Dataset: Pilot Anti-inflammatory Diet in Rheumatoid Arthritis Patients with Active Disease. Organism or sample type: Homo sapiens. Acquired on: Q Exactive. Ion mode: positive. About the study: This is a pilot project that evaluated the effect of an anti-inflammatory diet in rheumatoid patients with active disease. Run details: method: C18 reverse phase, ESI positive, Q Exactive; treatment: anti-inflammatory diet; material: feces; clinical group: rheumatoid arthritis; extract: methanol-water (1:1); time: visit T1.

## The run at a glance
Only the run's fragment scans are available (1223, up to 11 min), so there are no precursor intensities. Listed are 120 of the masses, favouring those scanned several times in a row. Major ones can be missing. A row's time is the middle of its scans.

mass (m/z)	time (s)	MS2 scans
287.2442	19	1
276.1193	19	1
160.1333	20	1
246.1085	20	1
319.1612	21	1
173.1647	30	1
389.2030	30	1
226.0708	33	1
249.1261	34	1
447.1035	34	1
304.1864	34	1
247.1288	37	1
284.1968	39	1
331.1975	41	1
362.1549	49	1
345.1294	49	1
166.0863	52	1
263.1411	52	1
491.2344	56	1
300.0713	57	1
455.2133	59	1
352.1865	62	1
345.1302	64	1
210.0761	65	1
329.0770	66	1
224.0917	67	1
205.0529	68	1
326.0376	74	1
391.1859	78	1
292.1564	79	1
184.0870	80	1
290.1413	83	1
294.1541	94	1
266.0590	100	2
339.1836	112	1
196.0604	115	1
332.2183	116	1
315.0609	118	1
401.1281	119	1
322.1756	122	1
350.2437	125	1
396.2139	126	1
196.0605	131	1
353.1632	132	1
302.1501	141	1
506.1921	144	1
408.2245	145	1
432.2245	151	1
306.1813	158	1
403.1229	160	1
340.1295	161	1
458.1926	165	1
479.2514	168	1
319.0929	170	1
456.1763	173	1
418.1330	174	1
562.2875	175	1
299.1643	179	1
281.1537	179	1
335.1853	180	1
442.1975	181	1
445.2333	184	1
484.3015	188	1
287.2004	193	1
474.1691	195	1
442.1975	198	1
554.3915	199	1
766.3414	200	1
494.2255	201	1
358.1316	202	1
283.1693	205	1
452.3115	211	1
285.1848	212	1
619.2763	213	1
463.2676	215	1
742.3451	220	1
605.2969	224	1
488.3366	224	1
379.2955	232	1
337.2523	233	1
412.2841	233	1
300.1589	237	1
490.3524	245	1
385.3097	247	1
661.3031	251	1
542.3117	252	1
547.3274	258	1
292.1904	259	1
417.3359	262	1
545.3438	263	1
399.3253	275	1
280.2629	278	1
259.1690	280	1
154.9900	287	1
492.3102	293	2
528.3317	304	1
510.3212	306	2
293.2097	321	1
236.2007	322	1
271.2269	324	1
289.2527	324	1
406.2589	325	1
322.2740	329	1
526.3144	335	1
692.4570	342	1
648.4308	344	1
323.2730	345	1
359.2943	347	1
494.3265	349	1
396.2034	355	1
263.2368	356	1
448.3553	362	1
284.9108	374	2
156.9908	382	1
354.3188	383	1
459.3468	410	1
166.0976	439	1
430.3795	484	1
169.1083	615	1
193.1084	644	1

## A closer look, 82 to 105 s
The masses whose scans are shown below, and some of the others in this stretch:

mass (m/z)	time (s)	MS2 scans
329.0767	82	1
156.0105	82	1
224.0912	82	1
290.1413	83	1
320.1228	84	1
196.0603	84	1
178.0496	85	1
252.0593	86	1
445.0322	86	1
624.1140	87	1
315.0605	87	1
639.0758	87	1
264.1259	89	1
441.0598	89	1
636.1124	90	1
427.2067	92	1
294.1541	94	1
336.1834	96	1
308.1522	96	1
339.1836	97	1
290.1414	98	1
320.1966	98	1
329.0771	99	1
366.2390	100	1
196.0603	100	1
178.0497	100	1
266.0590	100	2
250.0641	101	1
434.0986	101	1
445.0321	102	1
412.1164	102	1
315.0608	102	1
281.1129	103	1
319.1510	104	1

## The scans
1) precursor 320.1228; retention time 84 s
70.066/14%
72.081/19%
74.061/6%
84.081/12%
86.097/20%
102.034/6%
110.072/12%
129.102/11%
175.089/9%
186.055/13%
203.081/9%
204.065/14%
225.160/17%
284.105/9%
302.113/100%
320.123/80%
Losses from the precursor: H2O to 302.113. Tentative formulas, best first: C16H19FN3OS+, score 0.56; C15H18N3O5+, score 0.40. Top candidate: [M+H]+ of C16H18FN3OS. If C16H19FN3OS+: peaks explained: 302.113 C16H17FN3S+, 129.102 C6H13N2O+, 86.097 C5H12N+, 84.081 C5H10N+, 74.061 C3H8NO+, 72.081 C4H10N+, 70.066 C4H8N+. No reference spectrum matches.

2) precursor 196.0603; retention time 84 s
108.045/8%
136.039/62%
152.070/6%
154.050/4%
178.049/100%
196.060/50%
C9H10NO4+; most likely C9H9NO4 as [M+H]+. No structure assigned.
Peak formulas, by exact mass:
  108.045 C6H6NO+ (C3H4O3 lost)
  136.039 C7H6NO2+ (C2H4O2 lost)
  152.070 C8H10NO2+ (CO2 lost)
  154.050 C7H8NO3+ (C2H2O lost)
  178.049 C9H8NO3+ (H2O lost)
  196.060 C9H10NO4+ (precursor)

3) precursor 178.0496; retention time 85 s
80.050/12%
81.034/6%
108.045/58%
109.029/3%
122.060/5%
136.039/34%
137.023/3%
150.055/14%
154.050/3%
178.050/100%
Elutes with scan 2, and the two masses fit one molecule, C9H9NO4, as [M+H]+ there and [M+H-H2O]+ here. The ion is then C9H8NO3+.
Peak formulas, by exact mass:
  80.050 C5H6N+ (C4H2O3 lost)
  81.034 C5H5O+ (C4H3NO2 lost)
  108.045 C6H6NO+ (C3H2O2 lost)
  109.029 C6H5O2+ (C3H3NO lost)
  122.060 C7H8NO+ (C2O2 lost)
  136.039 C7H6NO2+ (C2H2O lost)
  137.023 C7H5O3+ (C2H3N lost)
  150.055 C8H8NO2+ (CO lost)
  178.050 C9H8NO3+ (precursor)

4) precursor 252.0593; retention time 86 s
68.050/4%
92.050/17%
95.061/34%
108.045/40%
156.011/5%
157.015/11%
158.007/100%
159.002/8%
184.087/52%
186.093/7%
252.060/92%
By mass alone: 95.061 C5H7N2+. No formula scored well. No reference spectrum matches.

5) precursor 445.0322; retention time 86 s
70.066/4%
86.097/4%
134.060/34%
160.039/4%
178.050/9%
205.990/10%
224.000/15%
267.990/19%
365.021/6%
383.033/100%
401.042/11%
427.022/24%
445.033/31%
Losses from the precursor: H2O to 427.022, CO2 to 401.042. No formula scored well. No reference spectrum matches.

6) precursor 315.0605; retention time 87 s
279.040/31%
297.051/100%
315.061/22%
C15H11N2O6+; most likely C15H10N2O6 as [M+H]+. No structure assigned.
Peak formulas, by exact mass:
  297.051 C15H9N2O5+ (H2O lost)
  315.061 C15H11N2O6+ (precursor)

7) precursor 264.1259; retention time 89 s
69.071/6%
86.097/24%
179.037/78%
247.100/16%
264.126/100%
C14H18ClN3, seen as [M+H]+. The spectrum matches Didesethyl Chloroquine, CC(CCCN)Nc1ccnc2cc(Cl)ccc12 (MSI level 2). Class: Organoheterocyclic compounds > Quinolines and derivatives.
Peak formulas, by exact mass:
  69.071 C5H9+ (C9H10ClN3 lost)
  86.097 C5H12N+ (*C(C)CCCN)
  179.037 C9H8ClN2+ (*Nc1ccnc2cc(Cl)ccc12)
  247.100 C14H16ClN2+ (NH3 lost)
  264.126 C14H19ClN3+ (precursor)

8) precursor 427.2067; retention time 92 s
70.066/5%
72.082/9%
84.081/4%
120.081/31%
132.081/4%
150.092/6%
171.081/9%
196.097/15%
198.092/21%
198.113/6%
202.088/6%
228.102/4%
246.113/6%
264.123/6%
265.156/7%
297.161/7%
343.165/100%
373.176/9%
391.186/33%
C20H31N2O8+; most likely C20H30N2O8 as [M+H]+. No structure assigned. Class: Carboxylic acids and derivatives.
Peak formulas, by exact mass:
  70.066 C4H8N+
  72.082 C4H10N+
  84.081 C5H10N+
  120.081 C8H10N+
  132.081 C9H10N+
  150.092 C9H12NO+
  171.081 C12H11O+
  196.097 C10H14NO3+
  198.092 C13H12NO+
  198.113 C10H16NO3+
  202.088 C12H12NO2+
  228.102 C14H14NO2+
  246.113 C14H16NO3+ (C6H15NO5 lost)
  264.123 C14H18NO4+ (C6H13NO4 lost)
  265.156 C14H21N2O3+ (C6H10O5 lost)
  297.161 C18H21N2O2+
  343.165 C19H23N2O4+
  373.176 C20H25N2O5+ (3 H2O lost)
  391.186 C20H27N2O6+ (2 H2O lost)
Ranked candidates for C20H30N2O8 [M+H]+:
  CC(C)C(NC(=O)C(Cc1ccccc1)NCC(=O)C(O)C(O)C(O)CO)C(=O)O (in silico): 0.13
  not listed: 0.87

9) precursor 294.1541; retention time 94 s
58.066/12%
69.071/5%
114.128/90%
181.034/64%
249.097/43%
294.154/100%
Losses from the precursor: C2H7N to 249.097. By mass alone: 114.128 C7H16N+, 69.071 C5H9+. No formula scored well. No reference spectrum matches.

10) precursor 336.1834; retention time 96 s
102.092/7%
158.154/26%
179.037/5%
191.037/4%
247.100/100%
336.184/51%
Putatively Hydroxychloroquine (C18H26ClN3O, [M+H]+): CCN(CCO)CCCC(C)Nc1ccnc2cc(Cl)ccc12. (Quinolines and derivatives).
Peak formulas, by exact mass:
  102.092 C5H12NO+ (*CN(CC)CCO)
  158.154 C9H20NO+ (*C(C)CCCN(CC)CCO)
  179.037 C9H8ClN2+ (*Nc1ccnc2cc(Cl)ccc12)
  191.037 C10H8ClN2+ (C8H19NO lost)
  247.100 C14H16ClN2+ (*CCCC(C)Nc1ccnc2cc(Cl)ccc12)
  336.184 C18H27ClN3O+ (precursor)

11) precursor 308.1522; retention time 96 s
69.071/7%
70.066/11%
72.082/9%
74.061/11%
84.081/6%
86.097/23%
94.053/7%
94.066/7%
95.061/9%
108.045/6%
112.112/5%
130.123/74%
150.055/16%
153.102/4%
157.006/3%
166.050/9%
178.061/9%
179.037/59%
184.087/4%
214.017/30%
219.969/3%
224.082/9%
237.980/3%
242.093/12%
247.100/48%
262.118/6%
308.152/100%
Cletoquine, CC(CCCNCCO)Nc1ccnc2cc(Cl)ccc12; C16H22ClN3O, [M+H]+. No standard was run. Class: Quinolines and derivatives.
Peak formulas, by exact mass:
  69.071 C5H9+
  70.066 C4H8N+
  72.082 C4H10N+
  74.061 C3H8NO+
  84.081 C5H10N+
  86.097 C5H12N+
  94.066 C6H8N+
  95.061 C5H7N2+
  108.045 C6H6NO+
  112.112 C7H14N+ (C9H9ClN2O lost)
  130.123 C7H16NO+ (*C(C)CCCNCCO)
  153.102 C8H13N2O+ (C8H10ClN lost)
  179.037 C9H8ClN2+ (*Nc1ccnc2cc(Cl)ccc12)
  247.100 C14H16ClN2+ (*CCCC(C)Nc1ccnc2cc(Cl)ccc12)
  308.152 C16H23ClN3O+ (precursor)
Ranked candidates for C16H22ClN3O [M+H]+:
  Cletoquine, CC(CCCNCCO)Nc1ccnc2cc(Cl)ccc12: 0.99
  not listed: 0.01

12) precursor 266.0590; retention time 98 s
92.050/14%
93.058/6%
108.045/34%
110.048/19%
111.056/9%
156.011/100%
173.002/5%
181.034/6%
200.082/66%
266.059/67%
C11H12N3O3S+; most likely C11H11N3O3S as [M+H]+. No structure assigned. Class: Benzene and substituted derivatives.
Peak formulas, by exact mass:
  92.050 C6H6N+ (C5H6N2O3S lost)
  108.045 C6H6NO+ (C5H6N2O2S lost)
  110.048 C5H6N2O+•
  111.056 C5H7N2O+ (C6H5NO2S lost)
  156.011 C6H6NO2S+ (C5H6N2O lost)
  173.002 C5H5N2O3S+ (C6H7N lost)
  200.082 C11H10N3O+ (H2O2S lost)
  266.059 C11H12N3O3S+ (precursor)
Ranked candidates for C11H11N3O3S [M+H]+:
  5-Hydroxysulfapyridine, Nc1ccc(S(=O)(=O)Nc2ccc(O)cn2)cc1: 0.36
  Nc1ccc(S(=O)(=O)Nc2ncccc2O)cc1 (in silico): 0.05
  not listed: 0.59

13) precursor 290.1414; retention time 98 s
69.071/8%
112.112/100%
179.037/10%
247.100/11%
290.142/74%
The ion is C16H21ClN3+. Class: Quinolines and derivatives.
Peak formulas, by exact mass:
  69.071 C5H9+
  112.112 C7H14N+ (C9H7ClN2 lost)
  179.037 C9H8ClN2+ (C7H13N lost)
  247.100 C14H16ClN2+ (C2H5N lost)
  290.142 C16H21ClN3+ (precursor)

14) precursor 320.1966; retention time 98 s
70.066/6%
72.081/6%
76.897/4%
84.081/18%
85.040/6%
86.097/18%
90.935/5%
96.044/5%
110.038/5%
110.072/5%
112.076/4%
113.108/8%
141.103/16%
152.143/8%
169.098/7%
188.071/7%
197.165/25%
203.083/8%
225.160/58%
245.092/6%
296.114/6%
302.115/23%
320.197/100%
The ion is C17H26N3O3+.
Peak formulas, by exact mass:
  70.066 C4H8N+
  72.081 C4H10N+
  84.081 C5H10N+
  85.040 C3H5N2O+
  86.097 C5H12N+
  96.044 C5H6NO+
  110.072 C5H8N3+
  112.076 C6H10NO+
  113.108 C6H13N2+
  141.103 C7H13N2O+ (C10H13NO2 lost)
  152.143 C10H18N+ (C7H8N2O3 lost)
  169.098 C8H13N2O2+ (C9H13NO lost)
  188.071 C11H10NO2+ (C6H16N2O lost)
  197.165 C11H21N2O+ (C6H5NO2 lost)
  225.160 C12H21N2O2+ (C5H5NO lost)
  320.197 C17H26N3O3+ (precursor)

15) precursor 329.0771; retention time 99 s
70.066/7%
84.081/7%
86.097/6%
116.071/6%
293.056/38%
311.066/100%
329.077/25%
C16H13N2O6+; most likely C16H12N2O6 as [M+H]+. No structure assigned.
Peak formulas, by exact mass:
  293.056 C16H9N2O4+ (2 H2O lost)
  311.066 C16H11N2O5+ (H2O lost)
  329.077 C16H13N2O6+ (precursor)
Ranked candidates for C16H12N2O6 [M+H]+:
  Actinocin, Cc1c2oc3c(C)ccc(C(=O)O)c3nc-2c(C(=O)O)c(N)c1=O: 0.21
  O=C(O)c1cc(N=CC=Nc2ccc(O)c(C(=O)O)c2)ccc1O: 0.11
  O=C(O)c1cccc(N=CC=Nc2cccc(C(=O)O)c2O)c1O: 0.07
  O=C(O)c1cc(C=NN=Cc2ccc(O)c(C(=O)O)c2)ccc1O: 0.06
  not listed: 0.55

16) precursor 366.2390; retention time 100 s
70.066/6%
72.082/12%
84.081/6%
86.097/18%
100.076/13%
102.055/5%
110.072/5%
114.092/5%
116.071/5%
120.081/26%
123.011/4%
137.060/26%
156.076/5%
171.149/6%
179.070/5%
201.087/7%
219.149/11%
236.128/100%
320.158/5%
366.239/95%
C19H32N3O4+; most likely C19H31N3O4 as [M+H]+. No structure assigned.
Peak formulas, by exact mass:
  70.066 C4H8N+
  72.082 C4H10N+
  84.081 C5H10N+
  86.097 C5H12N+
  100.076 C5H10NO+
  102.055 C4H8NO2+
  110.072 C5H8N3+
  114.092 C6H12NO+
  116.071 C5H10NO2+
  120.081 C8H10N+
  137.060 C8H9O2+
  156.076 C6H10N3O2+
  171.149 C9H19N2O+ (C10H13NO3 lost)
  179.070 C10H11O3+ (C9H21N3O lost)
  201.087 C8H13N2O4+ (C11H19N lost)
  219.149 C13H19N2O+ (C6H13NO3 lost)
  236.128 C13H18NO3+ (C6H14N2O lost)
  366.239 C19H32N3O4+ (precursor)
Ranked candidates for C19H31N3O4 [M+H]+:
  COc1cc(CCC(=O)NCCCNCCCCNC(C)=O)ccc1O (in silico): 0.13
  COc1cc(CCC(=O)NCCCCNCCCNC(C)=O)ccc1O (in silico): 0.04
  not listed: 0.83

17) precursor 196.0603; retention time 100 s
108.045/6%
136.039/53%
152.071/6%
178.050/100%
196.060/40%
C9H10NO4+; most likely C9H9NO4 as [M+H]+. No structure assigned.
Peak formulas, by exact mass:
  108.045 C6H6NO+ (C3H4O3 lost)
  136.039 C7H6NO2+ (C2H4O2 lost)
  152.071 C8H10NO2+ (CO2 lost)
  178.050 C9H8NO3+ (H2O lost)
  196.060 C9H10NO4+ (precursor)

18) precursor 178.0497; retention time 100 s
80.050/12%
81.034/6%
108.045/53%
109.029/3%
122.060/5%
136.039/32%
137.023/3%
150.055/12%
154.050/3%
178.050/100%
Elutes with scan 17, and together they fit one molecule, C9H9NO4, as [M+H]+ there and [M+H-H2O]+ here. That would make the ion C9H8NO3+.
Peak formulas, by exact mass:
  80.050 C5H6N+ (C4H2O3 lost)
  81.034 C5H5O+ (C4H3NO2 lost)
  108.045 C6H6NO+ (C3H2O2 lost)
  109.029 C6H5O2+ (C3H3NO lost)
  122.060 C7H8NO+ (C2O2 lost)
  136.039 C7H6NO2+ (C2H2O lost)
  137.023 C7H5O3+ (C2H3N lost)
  150.055 C8H8NO2+ (CO lost)
  178.050 C9H8NO3+ (precursor)

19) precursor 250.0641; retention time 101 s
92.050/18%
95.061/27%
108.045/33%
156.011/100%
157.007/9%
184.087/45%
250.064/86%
[M+H]+, C11H11N3O2S, Nc1ccc(S(=O)(=O)Nc2ccccn2)cc1, Sulfapyridine [level 2]. Class: Benzenoids > Benzene and substituted derivatives.
Peak formulas, by exact mass:
  92.050 C6H6N+ (*c1ccc(N)cc1)
  95.061 C5H7N2+ (*Nc1ccccn1)
  108.045 C6H6NO+ (C5H6N2OS lost)
  156.011 C6H6NO2S+ (*S(=O)(=O)c1ccc(N)cc1)
  157.007 C5H5N2O2S+ (*S(=O)(=O)Nc1ccccn1)
  184.087 C11H10N3+ (H2O2S lost)
  250.064 C11H12N3O2S+ (precursor)

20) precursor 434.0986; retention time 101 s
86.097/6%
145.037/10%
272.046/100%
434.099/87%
C17H21N3NaO7S+; most likely C17H21N3O7S as [M+Na]+. No structure assigned. Another ion of the same compound would help confirm this.
Peak formulas, by exact mass:
  86.097 C5H12N+
  145.037 C6H6N2NaO+
  272.046 C11H11N3NaO2S+ (C6H10O5 lost)
  434.099 C17H21N3NaO7S+ (precursor)

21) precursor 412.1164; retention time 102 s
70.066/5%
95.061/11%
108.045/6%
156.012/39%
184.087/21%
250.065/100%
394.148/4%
Elutes with scan 20, and the two masses fit one molecule, C17H21N3O7S, as [M+Na]+ there and [M+H]+ here. So this ion is probably C17H22N3O7S+.
Peak formulas, by exact mass:
  70.066 C4H8N+
  95.061 C5H7N2+
  108.045 C6H6NO+
  156.012 C6H6NO2S+
  184.087 C11H10N3+
  250.065 C11H12N3O2S+ (C6H10O5 lost)
Ranked candidates for C17H21N3O7S [M+H]+:
  O=S(=O)(Nc1ccccn1)c1ccc(NC2OC(CO)C(O)C(O)C2O)cc1: 0.25
  Nc1ccc(S(=O)(=O)N(c2ccccn2)C2OC(CO)C(O)C(O)C2O)cc1 (in silico): 0.05
  not listed: 0.70

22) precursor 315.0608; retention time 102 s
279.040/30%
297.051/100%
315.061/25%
C15H11N2O6+; most likely C15H10N2O6 as [M+H]+. No structure assigned.
Peak formulas, by exact mass:
  297.051 C15H9N2O5+ (H2O lost)
  315.061 C15H11N2O6+ (precursor)

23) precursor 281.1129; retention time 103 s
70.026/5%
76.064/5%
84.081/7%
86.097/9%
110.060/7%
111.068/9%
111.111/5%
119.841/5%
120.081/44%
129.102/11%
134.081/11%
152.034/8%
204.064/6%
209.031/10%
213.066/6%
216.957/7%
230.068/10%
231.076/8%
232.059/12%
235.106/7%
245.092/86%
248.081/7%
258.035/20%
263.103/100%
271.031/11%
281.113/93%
The ion is C13H17N2O5+.
Peak formulas, by exact mass:
  84.081 C5H10N+ (C8H7NO5 lost)
  86.097 C5H12N+ (C8H5NO5 lost)
  110.060 C6H8NO+ (C7H9NO4 lost)
  120.081 C8H10N+ (C5H7NO5 lost)
  129.102 C6H13N2O+ (C7H4O4 lost)
  134.081 C5H12NO3+ (C8H5NO2 lost)
  152.034 C7H6NO3+ (C6H11NO2 lost)
  209.031 C9H7NO5+•
  213.066 C12H9N2O2+
  230.068 C12H10N2O3+•
  231.076 C12H11N2O3+
  245.092 C13H13N2O3+ (2 H2O lost)
  263.103 C13H15N2O4+ (H2O lost)
  281.113 C13H17N2O5+ (precursor)

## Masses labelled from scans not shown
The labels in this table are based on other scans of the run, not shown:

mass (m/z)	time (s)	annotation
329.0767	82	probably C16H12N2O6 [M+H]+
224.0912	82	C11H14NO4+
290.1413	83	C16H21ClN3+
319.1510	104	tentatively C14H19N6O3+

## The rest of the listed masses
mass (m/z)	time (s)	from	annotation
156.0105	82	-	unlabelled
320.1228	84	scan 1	unlabelled
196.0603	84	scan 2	probably C9H9NO4 [M+H]+
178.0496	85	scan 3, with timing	probably [M+H-H2O]+ of the molecule that gives 196.0603 (C9H9NO4)
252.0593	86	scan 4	unlabelled
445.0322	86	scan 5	unlabelled
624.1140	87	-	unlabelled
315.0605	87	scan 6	probably C15H10N2O6 [M+H]+
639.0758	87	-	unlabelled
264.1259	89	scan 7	putatively Didesethyl Chloroquine, C14H18ClN3 [M+H]+
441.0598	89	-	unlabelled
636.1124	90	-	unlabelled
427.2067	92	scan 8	probably C20H30N2O8 [M+H]+
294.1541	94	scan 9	unlabelled
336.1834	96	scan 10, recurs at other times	putatively Hydroxychloroquine, C18H26ClN3O [M+H]+ (perhaps background, or a peak's tail)
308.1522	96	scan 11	Cletoquine, C16H22ClN3O [M+H]+
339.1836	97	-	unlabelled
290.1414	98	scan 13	C16H21ClN3+
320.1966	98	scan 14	C17H26N3O3+
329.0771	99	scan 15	probably C16H12N2O6 [M+H]+
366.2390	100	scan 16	probably C19H31N3O4 [M+H]+
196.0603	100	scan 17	probably C9H9NO4 [M+H]+
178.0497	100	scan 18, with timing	probably [M+H-H2O]+ of the molecule that gives 196.0603 (C9H9NO4)
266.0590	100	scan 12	probably C11H11N3O3S [M+H]+
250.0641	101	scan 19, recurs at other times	putatively Sulfapyridine, C11H11N3O2S [M+H]+, often an added standard (perhaps background, or a peak's tail)
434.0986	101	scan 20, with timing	probably [M+Na]+ of the molecule that gives 412.1164 (C17H21N3O7S)
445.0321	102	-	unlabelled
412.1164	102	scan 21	probably C17H21N3O7S [M+H]+
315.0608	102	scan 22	probably C15H10N2O6 [M+H]+
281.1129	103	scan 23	C13H17N2O5+

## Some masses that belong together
- At 84 s, 2 masses probably come from one molecule, C9H9NO4: 196.0603 [M+H]+ and 178.0496 [M+H-H2O]+.
- At 100 s, 2 masses probably come from one molecule, C9H9NO4: 196.0603 [M+H]+ and 178.0497 [M+H-H2O]+.
- At 102 s, 2 masses probably come from one molecule, C17H21N3O7S: 412.1164 [M+H]+ and 434.0986 [M+Na]+.